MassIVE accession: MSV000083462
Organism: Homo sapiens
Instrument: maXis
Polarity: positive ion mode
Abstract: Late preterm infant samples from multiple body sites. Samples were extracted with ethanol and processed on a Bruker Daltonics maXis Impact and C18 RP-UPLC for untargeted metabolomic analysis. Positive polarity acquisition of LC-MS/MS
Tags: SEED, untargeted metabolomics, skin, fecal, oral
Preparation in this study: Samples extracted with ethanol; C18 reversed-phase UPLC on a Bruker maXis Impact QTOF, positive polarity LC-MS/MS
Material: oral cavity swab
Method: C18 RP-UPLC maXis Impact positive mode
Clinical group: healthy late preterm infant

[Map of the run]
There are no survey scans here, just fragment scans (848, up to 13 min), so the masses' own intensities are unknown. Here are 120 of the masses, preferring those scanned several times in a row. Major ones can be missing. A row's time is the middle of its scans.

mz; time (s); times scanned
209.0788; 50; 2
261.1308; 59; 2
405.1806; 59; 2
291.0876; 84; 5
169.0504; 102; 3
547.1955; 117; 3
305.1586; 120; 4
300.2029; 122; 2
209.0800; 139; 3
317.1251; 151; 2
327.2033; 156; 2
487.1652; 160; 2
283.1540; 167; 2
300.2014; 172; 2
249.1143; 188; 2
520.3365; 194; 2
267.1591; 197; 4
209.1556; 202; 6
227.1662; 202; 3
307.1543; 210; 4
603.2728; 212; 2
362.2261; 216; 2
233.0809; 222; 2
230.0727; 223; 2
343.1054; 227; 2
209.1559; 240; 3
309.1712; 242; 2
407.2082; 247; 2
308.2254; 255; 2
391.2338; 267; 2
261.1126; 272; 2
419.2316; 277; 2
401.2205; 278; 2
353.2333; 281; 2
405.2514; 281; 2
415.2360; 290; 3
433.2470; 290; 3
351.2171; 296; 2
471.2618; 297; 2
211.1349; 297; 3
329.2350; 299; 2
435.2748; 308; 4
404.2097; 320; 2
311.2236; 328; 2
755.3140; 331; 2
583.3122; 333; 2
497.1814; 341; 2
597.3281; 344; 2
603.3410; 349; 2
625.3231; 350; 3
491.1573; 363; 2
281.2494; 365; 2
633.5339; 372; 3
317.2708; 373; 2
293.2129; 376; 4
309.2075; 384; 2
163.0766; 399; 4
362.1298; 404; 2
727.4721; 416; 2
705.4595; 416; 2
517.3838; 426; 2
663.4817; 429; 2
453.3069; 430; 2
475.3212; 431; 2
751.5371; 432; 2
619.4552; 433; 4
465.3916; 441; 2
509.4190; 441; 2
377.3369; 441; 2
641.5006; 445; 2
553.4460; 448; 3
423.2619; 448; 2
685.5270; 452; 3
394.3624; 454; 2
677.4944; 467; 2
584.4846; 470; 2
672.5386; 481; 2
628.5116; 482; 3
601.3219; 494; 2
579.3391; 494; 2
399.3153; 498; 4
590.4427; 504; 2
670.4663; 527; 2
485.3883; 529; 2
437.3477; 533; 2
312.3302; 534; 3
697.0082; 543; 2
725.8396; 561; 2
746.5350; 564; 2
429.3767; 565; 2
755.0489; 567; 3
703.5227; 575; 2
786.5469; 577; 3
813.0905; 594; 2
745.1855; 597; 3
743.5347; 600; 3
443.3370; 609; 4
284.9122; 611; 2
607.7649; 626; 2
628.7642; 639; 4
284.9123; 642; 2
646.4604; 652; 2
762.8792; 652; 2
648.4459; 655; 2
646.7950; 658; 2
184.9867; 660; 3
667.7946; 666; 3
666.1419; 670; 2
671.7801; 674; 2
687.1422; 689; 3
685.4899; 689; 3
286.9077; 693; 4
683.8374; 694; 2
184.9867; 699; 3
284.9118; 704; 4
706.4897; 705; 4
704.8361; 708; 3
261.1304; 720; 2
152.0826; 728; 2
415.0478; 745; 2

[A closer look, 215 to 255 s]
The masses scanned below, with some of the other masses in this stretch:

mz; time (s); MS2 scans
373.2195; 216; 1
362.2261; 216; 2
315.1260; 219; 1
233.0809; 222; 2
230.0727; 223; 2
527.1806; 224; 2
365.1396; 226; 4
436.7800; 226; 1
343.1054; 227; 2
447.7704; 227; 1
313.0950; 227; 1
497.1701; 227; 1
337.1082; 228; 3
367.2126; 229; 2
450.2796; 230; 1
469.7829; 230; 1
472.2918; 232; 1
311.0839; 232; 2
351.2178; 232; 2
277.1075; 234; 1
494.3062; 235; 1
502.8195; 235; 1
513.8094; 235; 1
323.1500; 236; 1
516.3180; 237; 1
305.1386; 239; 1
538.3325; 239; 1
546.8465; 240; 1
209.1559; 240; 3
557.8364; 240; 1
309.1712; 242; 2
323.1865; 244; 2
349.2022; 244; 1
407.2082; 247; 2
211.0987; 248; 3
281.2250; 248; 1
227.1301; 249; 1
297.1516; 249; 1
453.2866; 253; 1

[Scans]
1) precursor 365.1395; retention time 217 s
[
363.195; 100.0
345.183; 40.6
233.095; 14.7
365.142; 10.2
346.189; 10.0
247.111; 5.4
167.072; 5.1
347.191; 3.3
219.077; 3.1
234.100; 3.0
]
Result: Composition C20H22NaO5+; not identified further. Another ion of the same compound would help confirm this. Some main peaks are unassigned, so the spectrum may be mixed.

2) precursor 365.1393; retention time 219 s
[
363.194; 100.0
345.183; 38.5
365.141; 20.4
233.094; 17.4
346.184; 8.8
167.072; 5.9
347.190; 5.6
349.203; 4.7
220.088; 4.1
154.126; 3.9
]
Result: Tentative composition C20H22NaO5+. A better scan would help confirm this. Some main peaks are unassigned, so the spectrum may be mixed.

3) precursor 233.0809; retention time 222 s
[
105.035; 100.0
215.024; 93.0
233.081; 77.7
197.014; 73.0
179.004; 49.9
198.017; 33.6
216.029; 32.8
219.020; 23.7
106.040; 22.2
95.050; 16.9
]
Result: Composition C11H14NaO4+; not identified further. Another ion of the same compound would help confirm this. Some main peaks are unassigned, so the spectrum may be mixed.

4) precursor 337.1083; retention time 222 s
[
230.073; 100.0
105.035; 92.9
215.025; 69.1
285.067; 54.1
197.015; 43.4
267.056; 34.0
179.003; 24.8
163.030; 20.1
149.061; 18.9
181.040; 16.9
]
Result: Tentative composition C18H18NaO5+. A better scan would help confirm this. Some main peaks are unassigned, so the spectrum may be mixed.

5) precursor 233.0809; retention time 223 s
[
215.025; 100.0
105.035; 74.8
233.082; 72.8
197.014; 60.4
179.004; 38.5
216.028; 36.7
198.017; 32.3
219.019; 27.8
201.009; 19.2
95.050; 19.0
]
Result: Composition C11H14NaO4+; not identified further. Another ion of the same compound would help confirm this. Some main peaks are unassigned, so the spectrum may be mixed.

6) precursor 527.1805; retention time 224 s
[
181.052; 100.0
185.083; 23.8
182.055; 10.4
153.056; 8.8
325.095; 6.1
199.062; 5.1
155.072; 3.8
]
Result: [M+H]+ of C24H30O13; a weak lead is COc1cc(C(=O)OCC2OC(Oc3cc(OC)c(OC)c(OC)c3)C(O)C(O)C2O)cc(OC)c1O or something close to it. Class: Tannins.
Peaks: 153.056 = C8H9O3+; 181.052 = C9H9O4+; 185.083 = C9H13O4+; 199.062 = C9H11O5+; 325.095 = C15H17O8+
Structure candidates for C24H30O13 [M+H]+, most likely first: COc1cc(C(=O)OCC2OC(Oc3cc(OC)c(OC)c(OC)c3)C(O)C(O)C2O)cc(OC)c1O (0.12); COc1cc(OC)c(OC2OC(COC(=O)c3cc(OC)c(O)c(OC)c3)C(O)C(O)C2O)c(OC)c1 (in silico) (0.04); something else (0.84)

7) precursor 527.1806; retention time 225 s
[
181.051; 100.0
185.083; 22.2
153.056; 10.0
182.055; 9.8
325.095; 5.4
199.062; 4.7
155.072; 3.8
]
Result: [M+H]+ of C24H30O13; a weak lead is COc1cc(C(=O)OCC2OC(Oc3cc(OC)c(OC)c(OC)c3)C(O)C(O)C2O)cc(OC)c1O or something close to it. Class: Tannins.
Peaks: 153.056 = C8H9O3+; 181.051 = C9H9O4+; 185.083 = C9H13O4+; 199.062 = C9H11O5+; 325.095 = C15H17O8+
Structure candidates for C24H30O13 [M+H]+, most likely first: COc1cc(C(=O)OCC2OC(Oc3cc(OC)c(OC)c(OC)c3)C(O)C(O)C2O)cc(OC)c1O (0.12); COc1cc(OC)c(OC2OC(COC(=O)c3cc(OC)c(O)c(OC)c3)C(O)C(O)C2O)c(OC)c1 (in silico) (0.04); something else (0.84)

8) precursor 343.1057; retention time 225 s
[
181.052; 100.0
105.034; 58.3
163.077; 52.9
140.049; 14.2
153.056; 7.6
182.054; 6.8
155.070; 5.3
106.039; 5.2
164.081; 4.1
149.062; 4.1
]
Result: [M+H-H2O]+ of C15H20O10; a weak lead is COc1cc(C(=O)OCC2OC(O)C(O)C(O)C2O)cc(OC)c1O or something close to it.
Peaks: 105.034 = C7H5O+; 149.062 = C9H9O2+; 153.056 = C8H9O3+; 155.070 = C8H11O3+; 163.077 = C10H11O2+; 181.052 = C9H9O4+
Structure candidates for C15H20O10 [M+H-H2O]+, most likely first: COc1cc(C(=O)OCC2OC(O)C(O)C(O)C2O)cc(OC)c1O (0.30); Benzoic acid + 1O, 2MeO, O-Hex, COc1cc(C(=O)OC2OC(CO)C(O)C(O)C2O)cc(OC)c1O (0.08); COc1cc(C(=O)OC2C(O)OC(CO)C(O)C2O)cc(OC)c1O (0.05); COc1cc(C(=O)OC2C(O)C(O)OC(CO)C2O)cc(OC)c1O (in silico) (0.04); something else (0.53)

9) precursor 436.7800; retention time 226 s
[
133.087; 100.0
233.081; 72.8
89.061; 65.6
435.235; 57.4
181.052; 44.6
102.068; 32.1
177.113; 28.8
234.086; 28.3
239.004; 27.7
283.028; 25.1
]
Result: By mass alone: 89.061 C4H9O2+.

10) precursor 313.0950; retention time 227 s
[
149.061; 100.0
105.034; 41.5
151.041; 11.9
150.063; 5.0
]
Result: C14H17O8+; most likely C14H16O8 as [M+H]+. No structure assigned.
Peaks: 105.034 = C7H5O+; 149.061 = C9H9O2+; 151.041 = C8H7O3+

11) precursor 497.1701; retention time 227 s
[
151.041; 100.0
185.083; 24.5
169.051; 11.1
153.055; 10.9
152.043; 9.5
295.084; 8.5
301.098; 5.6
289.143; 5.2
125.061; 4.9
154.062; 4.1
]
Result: [M+H]+ of C23H28O12; a weak lead is COc1cc(C(=O)OCC2OC(Oc3cc(OC)c(OC)c(OC)c3)C(O)C(O)C2O)ccc1O or something close to it. Class: Tannins.
Peaks: 125.061 = C7H9O2+; 151.041 = C8H7O3+; 153.055 = C8H9O3+; 169.051 = C8H9O4+; 185.083 = C9H13O4+; 289.143 = C17H21O4+; 295.084 = C14H15O7+

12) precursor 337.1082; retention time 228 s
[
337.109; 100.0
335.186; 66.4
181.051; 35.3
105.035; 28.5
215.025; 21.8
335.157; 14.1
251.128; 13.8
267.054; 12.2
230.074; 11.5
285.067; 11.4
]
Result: Tentative composition C18H18NaO5+. A better scan would help confirm this.

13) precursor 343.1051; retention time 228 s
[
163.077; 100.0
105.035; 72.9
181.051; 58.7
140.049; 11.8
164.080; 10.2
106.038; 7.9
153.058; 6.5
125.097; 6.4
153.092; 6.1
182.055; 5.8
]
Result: [M+H-H2O]+ of C15H20O10; a weak lead is COc1cc(C(=O)OCC2OC(O)C(O)C(O)C2O)cc(OC)c1O or something close to it.
Peaks: 105.035 = C7H5O+; 125.097 = C8H13O+; 153.092 = C9H13O2+; 163.077 = C10H11O2+; 181.051 = C9H9O4+
Structure candidates for C15H20O10 [M+H-H2O]+, most likely first: COc1cc(C(=O)OCC2OC(O)C(O)C(O)C2O)cc(OC)c1O (0.29); Benzoic acid + 1O, 2MeO, O-Hex, COc1cc(C(=O)OC2OC(CO)C(O)C(O)C2O)cc(OC)c1O (0.08); COc1cc(C(=O)OC2C(O)OC(CO)C(O)C2O)cc(OC)c1O (0.05); COc1cc(C(=O)OC2C(O)C(O)OC(CO)C2O)cc(OC)c1O (in silico) (0.04); something else (0.54)

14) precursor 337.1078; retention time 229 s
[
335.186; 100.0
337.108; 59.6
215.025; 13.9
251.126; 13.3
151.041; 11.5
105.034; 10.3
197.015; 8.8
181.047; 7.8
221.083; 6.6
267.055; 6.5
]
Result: Tentative composition C18H18NaO5+. A better scan would help confirm this.

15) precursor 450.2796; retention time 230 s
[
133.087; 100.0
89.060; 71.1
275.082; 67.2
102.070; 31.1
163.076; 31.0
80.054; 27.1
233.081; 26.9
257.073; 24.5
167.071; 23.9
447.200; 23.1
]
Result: By mass alone: 89.060 C4H9O2+.

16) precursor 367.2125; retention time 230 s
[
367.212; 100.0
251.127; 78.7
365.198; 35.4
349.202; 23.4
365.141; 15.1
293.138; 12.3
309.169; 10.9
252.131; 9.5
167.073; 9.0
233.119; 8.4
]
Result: Tentative composition C20H31O6+.
Peaks: 167.073 = C9H11O3+; 233.119 = C14H17O3+; 251.127 = C14H19O4+; 293.138 = C16H21O5+ (loss of C4H10O); 309.169 = C17H25O5+ (loss of C3H6O); 349.202 = C20H29O5+ (loss of H2O); 367.212 = C20H31O6+ precursor

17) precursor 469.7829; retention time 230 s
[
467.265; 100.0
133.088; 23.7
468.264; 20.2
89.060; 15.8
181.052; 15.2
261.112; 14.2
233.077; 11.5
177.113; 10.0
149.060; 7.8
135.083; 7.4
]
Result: By mass alone: 89.060 C4H9O2+.

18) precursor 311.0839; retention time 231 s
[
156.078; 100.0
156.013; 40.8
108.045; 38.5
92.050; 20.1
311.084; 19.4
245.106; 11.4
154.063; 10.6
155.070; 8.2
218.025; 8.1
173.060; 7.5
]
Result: [M+H]+ of C12H14N4O4S; best candidate, uncertain: Sulfadimethoxine, COc1cc(NS(=O)(=O)c2ccc(N)cc2)nc(OC)n1. Class: Benzene and substituted derivatives. A better scan would help confirm this.
Peaks: 92.050 = C6H6N+; 108.045 = C6H6NO+; 154.063 = C6H8N3O2+; 155.070 = C8H11O3+; 156.013 = C6H6NO2S+; 156.078 = C6H10N3O2+; 218.025 = C6H8N3O4S+ (loss of C6H7N); 245.106 = C12H13N4O2+ (loss of H2O2S); 311.084 = C12H15N4O4S+ precursor
Structure candidates for C12H14N4O4S [M+H]+, most likely first: Sulfadimethoxine, COc1cc(NS(=O)(=O)c2ccc(N)cc2)nc(OC)n1 (0.66); sulphamoprine, COc1cc(OC)nc(NS(=O)(=O)c2ccc(N)cc2)n1 (0.08); Sulfadoxine, COc1ncnc(NS(=O)(=O)c2ccc(N)cc2)c1OC (0.04); something else (0.22)

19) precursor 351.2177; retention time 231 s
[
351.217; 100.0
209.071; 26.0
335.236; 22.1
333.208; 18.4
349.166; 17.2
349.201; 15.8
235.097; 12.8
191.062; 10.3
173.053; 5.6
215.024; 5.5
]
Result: Tentative composition C20H31O5+.

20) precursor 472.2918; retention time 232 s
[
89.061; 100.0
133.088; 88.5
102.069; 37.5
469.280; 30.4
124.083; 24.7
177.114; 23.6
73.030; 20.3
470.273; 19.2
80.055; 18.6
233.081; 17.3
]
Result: Tentative composition C24H42NO8+.
Peaks: 73.030 = C3H5O2+; 89.061 = C4H9O2+; 133.088 = C6H13O3+; 177.114 = C8H17O4+; 233.081 = C13H13O4+

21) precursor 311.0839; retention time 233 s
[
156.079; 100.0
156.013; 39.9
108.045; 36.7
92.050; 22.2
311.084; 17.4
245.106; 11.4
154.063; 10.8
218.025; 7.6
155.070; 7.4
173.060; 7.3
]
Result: [M+H]+ of C12H14N4O4S; best candidate, uncertain: Sulfadimethoxine, COc1cc(NS(=O)(=O)c2ccc(N)cc2)nc(OC)n1. A better scan would help confirm this.
Peaks: 92.050 = C6H6N+; 108.045 = C6H6NO+; 154.063 = C6H8N3O2+; 155.070 = C8H11O3+; 156.013 = C6H6NO2S+; 156.079 = C6H10N3O2+; 218.025 = C6H8N3O4S+ (loss of C6H7N); 245.106 = C12H13N4O2+ (loss of H2O2S); 311.084 = C12H15N4O4S+ precursor
Structure candidates for C12H14N4O4S [M+H]+, most likely first: Sulfadimethoxine, COc1cc(NS(=O)(=O)c2ccc(N)cc2)nc(OC)n1 (0.62); sulphamoprine, COc1cc(OC)nc(NS(=O)(=O)c2ccc(N)cc2)n1 (0.07); Sulfadoxine, COc1ncnc(NS(=O)(=O)c2ccc(N)cc2)c1OC (0.04); something else (0.27)

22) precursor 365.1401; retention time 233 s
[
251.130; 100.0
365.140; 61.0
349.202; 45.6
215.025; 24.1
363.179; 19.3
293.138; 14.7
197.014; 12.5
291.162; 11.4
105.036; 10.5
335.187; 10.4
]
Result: Tentative composition C20H22NaO5+. Another ion of the same compound would help confirm this.

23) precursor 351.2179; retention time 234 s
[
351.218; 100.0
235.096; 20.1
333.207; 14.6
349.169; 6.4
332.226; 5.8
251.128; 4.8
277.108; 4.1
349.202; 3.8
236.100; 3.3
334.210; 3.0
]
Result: C18H32NaO5+; most likely C18H32O5 as [M+Na]+. No structure assigned. A better scan would help confirm this.
Peaks: 235.096 = C11H16NaO4+; 251.128 = C12H20NaO4+; 333.207 = C18H30NaO4+ (loss of H2O); 351.218 = C18H32NaO5+ precursor

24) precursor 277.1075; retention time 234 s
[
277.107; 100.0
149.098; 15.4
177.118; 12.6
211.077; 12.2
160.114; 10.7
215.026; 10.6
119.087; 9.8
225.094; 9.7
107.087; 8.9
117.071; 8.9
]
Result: Tentative composition C15H17O5+.

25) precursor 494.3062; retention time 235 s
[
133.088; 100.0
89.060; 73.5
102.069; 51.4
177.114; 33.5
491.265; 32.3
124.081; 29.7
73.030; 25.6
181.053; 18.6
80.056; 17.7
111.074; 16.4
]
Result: By mass alone: 89.060 C4H9O2+, 73.030 C3H5O2+.

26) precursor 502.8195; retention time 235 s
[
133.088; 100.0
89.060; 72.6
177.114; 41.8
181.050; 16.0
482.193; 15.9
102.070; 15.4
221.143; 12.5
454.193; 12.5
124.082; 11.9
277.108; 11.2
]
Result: By mass alone: 89.060 C4H9O2+.

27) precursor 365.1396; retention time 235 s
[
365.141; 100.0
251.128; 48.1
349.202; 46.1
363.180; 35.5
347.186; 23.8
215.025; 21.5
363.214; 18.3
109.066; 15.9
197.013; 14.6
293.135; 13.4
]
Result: C20H22NaO5+; most likely C20H22O5 as [M+Na]+. No structure assigned. Another ion of the same compound would help confirm this.
Peaks: 109.066 = C7H9O+; 365.141 = C20H22NaO5+ precursor

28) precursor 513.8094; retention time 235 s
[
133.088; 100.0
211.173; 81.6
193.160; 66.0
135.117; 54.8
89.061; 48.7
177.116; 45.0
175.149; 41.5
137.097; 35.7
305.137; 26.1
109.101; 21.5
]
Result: By mass alone: 89.061 C4H9O2+.

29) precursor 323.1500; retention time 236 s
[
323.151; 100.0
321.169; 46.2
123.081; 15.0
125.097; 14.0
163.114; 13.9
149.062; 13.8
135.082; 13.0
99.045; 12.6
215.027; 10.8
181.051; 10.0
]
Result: Unassigned.

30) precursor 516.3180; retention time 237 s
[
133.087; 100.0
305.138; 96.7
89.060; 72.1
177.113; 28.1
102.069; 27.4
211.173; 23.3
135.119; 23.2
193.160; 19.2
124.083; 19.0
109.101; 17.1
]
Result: Tentative composition C26H46NO9+. A better scan would help confirm this.
Peaks: 89.060 = C4H9O2+; 109.101 = C8H13+; 133.087 = C6H13O3+; 135.119 = C10H15+; 177.113 = C8H17O4+; 193.160 = C13H21O+; 211.173 = C13H23O2+

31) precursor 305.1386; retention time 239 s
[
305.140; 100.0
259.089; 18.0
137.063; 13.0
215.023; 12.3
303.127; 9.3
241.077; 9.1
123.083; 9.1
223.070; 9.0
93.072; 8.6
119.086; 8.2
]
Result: Tentative composition C15H22NaO5+. A better scan would help confirm this.

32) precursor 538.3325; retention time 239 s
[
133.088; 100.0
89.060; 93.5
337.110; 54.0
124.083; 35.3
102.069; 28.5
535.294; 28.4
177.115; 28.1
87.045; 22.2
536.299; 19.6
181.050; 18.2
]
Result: By mass alone: 89.060 C4H9O2+, 87.045 C4H7O2+.

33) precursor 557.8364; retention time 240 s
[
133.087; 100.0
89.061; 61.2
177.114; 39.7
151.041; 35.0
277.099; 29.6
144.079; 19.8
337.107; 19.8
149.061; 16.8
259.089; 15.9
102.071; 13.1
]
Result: By mass alone: 89.061 C4H9O2+.

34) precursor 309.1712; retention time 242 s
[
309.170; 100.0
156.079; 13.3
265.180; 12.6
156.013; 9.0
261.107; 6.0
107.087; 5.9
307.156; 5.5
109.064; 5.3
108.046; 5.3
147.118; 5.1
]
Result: Tentative composition C17H25O5+. A better scan would help confirm this.
Peaks: 107.087 = C8H11+; 109.064 = C7H9O+; 147.118 = C11H15+; 265.180 = C16H25O3+ (loss of CO2); 309.170 = C17H25O5+ precursor

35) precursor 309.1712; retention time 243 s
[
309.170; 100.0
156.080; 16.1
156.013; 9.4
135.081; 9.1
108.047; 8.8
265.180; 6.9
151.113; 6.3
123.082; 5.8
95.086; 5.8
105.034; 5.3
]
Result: Tentative composition C17H25O5+. A better scan would help confirm this.
Peaks: 95.086 = C7H11+; 105.034 = C7H5O+; 123.082 = C8H11O+; 135.081 = C9H11O+; 151.113 = C10H15O+; 265.180 = C16H25O3+ (loss of CO2); 309.170 = C17H25O5+ precursor

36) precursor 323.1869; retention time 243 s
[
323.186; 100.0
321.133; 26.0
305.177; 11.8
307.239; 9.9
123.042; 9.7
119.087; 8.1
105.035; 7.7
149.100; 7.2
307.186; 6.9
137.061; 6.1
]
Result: Tentative composition C18H27O5+. A better scan would help confirm this.
Peaks: 105.035 = C7H5O+; 119.087 = C9H11+; 137.061 = C8H9O2+; 305.177 = C18H25O4+ (loss of H2O); 323.186 = C18H27O5+ precursor

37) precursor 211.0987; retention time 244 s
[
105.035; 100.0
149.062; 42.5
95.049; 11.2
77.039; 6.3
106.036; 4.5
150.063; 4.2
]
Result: Likely 2-(2-Hydroxyethoxy)ethyl benzoate, O=C(OCCOCCO)c1ccccc1 (C11H14O4, [M+H]+). Class: Benzene and substituted derivatives.
Peaks: 77.039 = C6H5+ phenyl; 95.049 = C6H7O+; 105.035 = C7H5O+ benzoyl; 149.062 = C9H9O2+ (loss of C2H6O2)
Structure candidates for C11H14O4 [M+H]+, most likely first: 2-(2-Hydroxyethoxy)ethyl benzoate, O=C(OCCOCCO)c1ccccc1 (0.74); something else (0.26)

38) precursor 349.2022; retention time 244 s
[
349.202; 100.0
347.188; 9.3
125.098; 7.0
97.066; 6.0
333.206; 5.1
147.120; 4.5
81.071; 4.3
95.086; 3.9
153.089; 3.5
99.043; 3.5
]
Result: Tentative composition C20H29O5+.
Peaks: 81.071 = C6H9+; 95.086 = C7H11+; 97.066 = C6H9O+; 99.043 = C5H7O2+; 125.098 = C8H13O+; 349.202 = C20H29O5+ precursor

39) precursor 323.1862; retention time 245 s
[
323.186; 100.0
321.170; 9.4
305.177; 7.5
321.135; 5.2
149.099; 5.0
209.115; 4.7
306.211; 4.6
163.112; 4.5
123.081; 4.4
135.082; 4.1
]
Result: C18H27O5+; most likely C18H26O5 as [M+H]+. No structure assigned. A better scan would help confirm this.
Peaks: 123.081 = C8H11O+; 135.082 = C9H11O+; 149.099 = C10H13O+; 163.112 = C11H15O+; 305.177 = C18H25O4+ (loss of H2O); 323.186 = C18H27O5+ precursor

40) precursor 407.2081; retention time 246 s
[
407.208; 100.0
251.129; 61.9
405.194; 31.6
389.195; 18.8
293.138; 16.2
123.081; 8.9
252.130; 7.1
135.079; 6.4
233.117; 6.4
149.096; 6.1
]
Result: Tentative composition C22H31O7+.
Peaks: 123.081 = C8H11O+; 149.096 = C10H13O+; 233.117 = C14H17O3+; 251.129 = C14H19O4+; 293.138 = C16H21O5+; 389.195 = C22H29O6+ (loss of H2O); 407.208 = C22H31O7+ precursor
Structure candidates for C22H30O7 [M+H]+, most likely first: COC1=CC(C)C2CC3OC(=O)CC4C(C)(O)C5OCOC5C(C2(C)C1=O)C34C (0.07); CC12CCC(=O)C=C1CCC1C3CC(O)C(O)(C(=O)COC=O)C3(C)CCC12O (0.03); something else (0.90)

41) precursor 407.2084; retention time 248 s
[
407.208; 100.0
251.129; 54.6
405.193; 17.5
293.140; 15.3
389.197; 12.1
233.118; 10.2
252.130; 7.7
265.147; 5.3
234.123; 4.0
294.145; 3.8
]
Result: Tentative composition C22H31O7+. A better scan would help confirm this.
Peaks: 233.118 = C14H17O3+; 251.129 = C14H19O4+; 265.147 = C15H21O4+; 293.140 = C16H21O5+; 389.197 = C22H29O6+ (loss of H2O); 407.208 = C22H31O7+ precursor

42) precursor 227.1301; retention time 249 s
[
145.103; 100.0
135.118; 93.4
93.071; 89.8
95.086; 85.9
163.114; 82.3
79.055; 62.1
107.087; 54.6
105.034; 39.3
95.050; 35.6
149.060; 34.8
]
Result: C12H19O4+; most likely C12H18O4 as [M+H]+. No structure assigned. A better scan would help confirm this.
Peaks: 79.055 = C6H7+; 93.071 = C7H9+; 95.050 = C6H7O+; 95.086 = C7H11+; 105.034 = C7H5O+; 107.087 = C8H11+; 135.118 = C10H15+ (loss of C2H4O4); 145.103 = C11H13+; 149.060 = C9H9O2+; 163.114 = C11H15O+ (loss of CH2O2 + H2O)

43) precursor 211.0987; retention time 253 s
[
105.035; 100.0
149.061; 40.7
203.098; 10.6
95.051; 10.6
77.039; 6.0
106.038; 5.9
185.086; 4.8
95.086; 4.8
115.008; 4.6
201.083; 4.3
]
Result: Likely 2-(2-Hydroxyethoxy)ethyl benzoate, O=C(OCCOCCO)c1ccccc1 (C11H14O4, [M+H]+). Class: Benzene and substituted derivatives.
Peaks: 77.039 = C6H5+ phenyl; 95.051 = C6H7O+; 95.086 = C7H11+; 105.035 = C7H5O+ benzoyl; 149.061 = C9H9O2+ (loss of C2H6O2)
Structure candidates for C11H14O4 [M+H]+, most likely first: 2-(2-Hydroxyethoxy)ethyl benzoate, O=C(OCCOCCO)c1ccccc1 (0.72); something else (0.28)

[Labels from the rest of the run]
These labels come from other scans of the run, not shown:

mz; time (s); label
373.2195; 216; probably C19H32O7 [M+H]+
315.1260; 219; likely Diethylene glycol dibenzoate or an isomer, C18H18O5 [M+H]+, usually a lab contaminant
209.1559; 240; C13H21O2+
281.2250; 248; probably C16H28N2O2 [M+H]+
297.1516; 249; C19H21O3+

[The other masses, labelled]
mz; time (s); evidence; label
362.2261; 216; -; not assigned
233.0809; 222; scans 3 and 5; probably C11H14NaO4+ (the spectrum may be mixed)
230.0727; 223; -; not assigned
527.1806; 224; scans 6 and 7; tentatively COc1cc(C(=O)OCC2OC(Oc3cc(OC)c(OC)c(OC)c3)C(O)C(O)C2O)cc(OC)c1O or an isomer, C24H30O13 [M+H]+
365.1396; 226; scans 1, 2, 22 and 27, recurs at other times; probably C20H22O5 [M+Na]+ (perhaps background, or a peak's tail)
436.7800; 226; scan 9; not assigned
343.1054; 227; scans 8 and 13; tentatively COc1cc(C(=O)OCC2OC(O)C(O)C(O)C2O)cc(OC)c1O or an isomer, C15H20O10 [M+H-H2O]+
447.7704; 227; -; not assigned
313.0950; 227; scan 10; probably C14H16O8 [M+H]+
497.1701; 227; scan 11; tentatively COc1cc(C(=O)OCC2OC(Oc3cc(OC)c(OC)c(OC)c3)C(O)C(O)C2O)ccc1O or an isomer, C23H28O12 [M+H]+
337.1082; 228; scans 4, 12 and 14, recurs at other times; tentatively C18H18NaO5+ (the spectrum may be mixed) (perhaps background, or a peak's tail)
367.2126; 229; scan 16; tentatively C20H31O6+
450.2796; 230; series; probably a PEG-type polymer or detergent, one of a series 44.026 Da apart in neutral mass
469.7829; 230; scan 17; not assigned
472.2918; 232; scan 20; tentatively C24H42NO8+, in a PEG-type series, so probably a contaminant
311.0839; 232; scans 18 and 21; tentatively Sulfadimethoxine, C12H14N4O4S [M+H]+, often an added standard
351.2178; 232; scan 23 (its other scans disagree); probably C18H32O5 [M+Na]+
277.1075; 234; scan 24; tentatively C15H17O5+
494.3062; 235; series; probably a PEG-type polymer or detergent, one of a series 44.026 Da apart in neutral mass
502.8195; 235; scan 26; not assigned
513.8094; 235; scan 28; not assigned
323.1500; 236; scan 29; not assigned
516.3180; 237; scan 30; tentatively C26H46NO9+, in a PEG-type series, so probably a contaminant
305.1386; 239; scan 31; tentatively C15H22NaO5+
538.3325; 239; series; probably a PEG-type polymer or detergent, one of a series 44.026 Da apart in neutral mass
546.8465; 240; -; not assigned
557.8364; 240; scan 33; not assigned
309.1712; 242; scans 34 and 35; tentatively C17H25O5+
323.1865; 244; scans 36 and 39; probably C18H26O5 [M+H]+
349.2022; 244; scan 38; tentatively C20H29O5+
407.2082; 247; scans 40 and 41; tentatively C22H31O7+
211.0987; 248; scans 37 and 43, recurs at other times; likely 2-(2-Hydroxyethoxy)ethyl benzoate, C11H14O4 [M+H]+, usually a lab contaminant (perhaps background, or a peak's tail)
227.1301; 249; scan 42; probably C12H18O4 [M+H]+
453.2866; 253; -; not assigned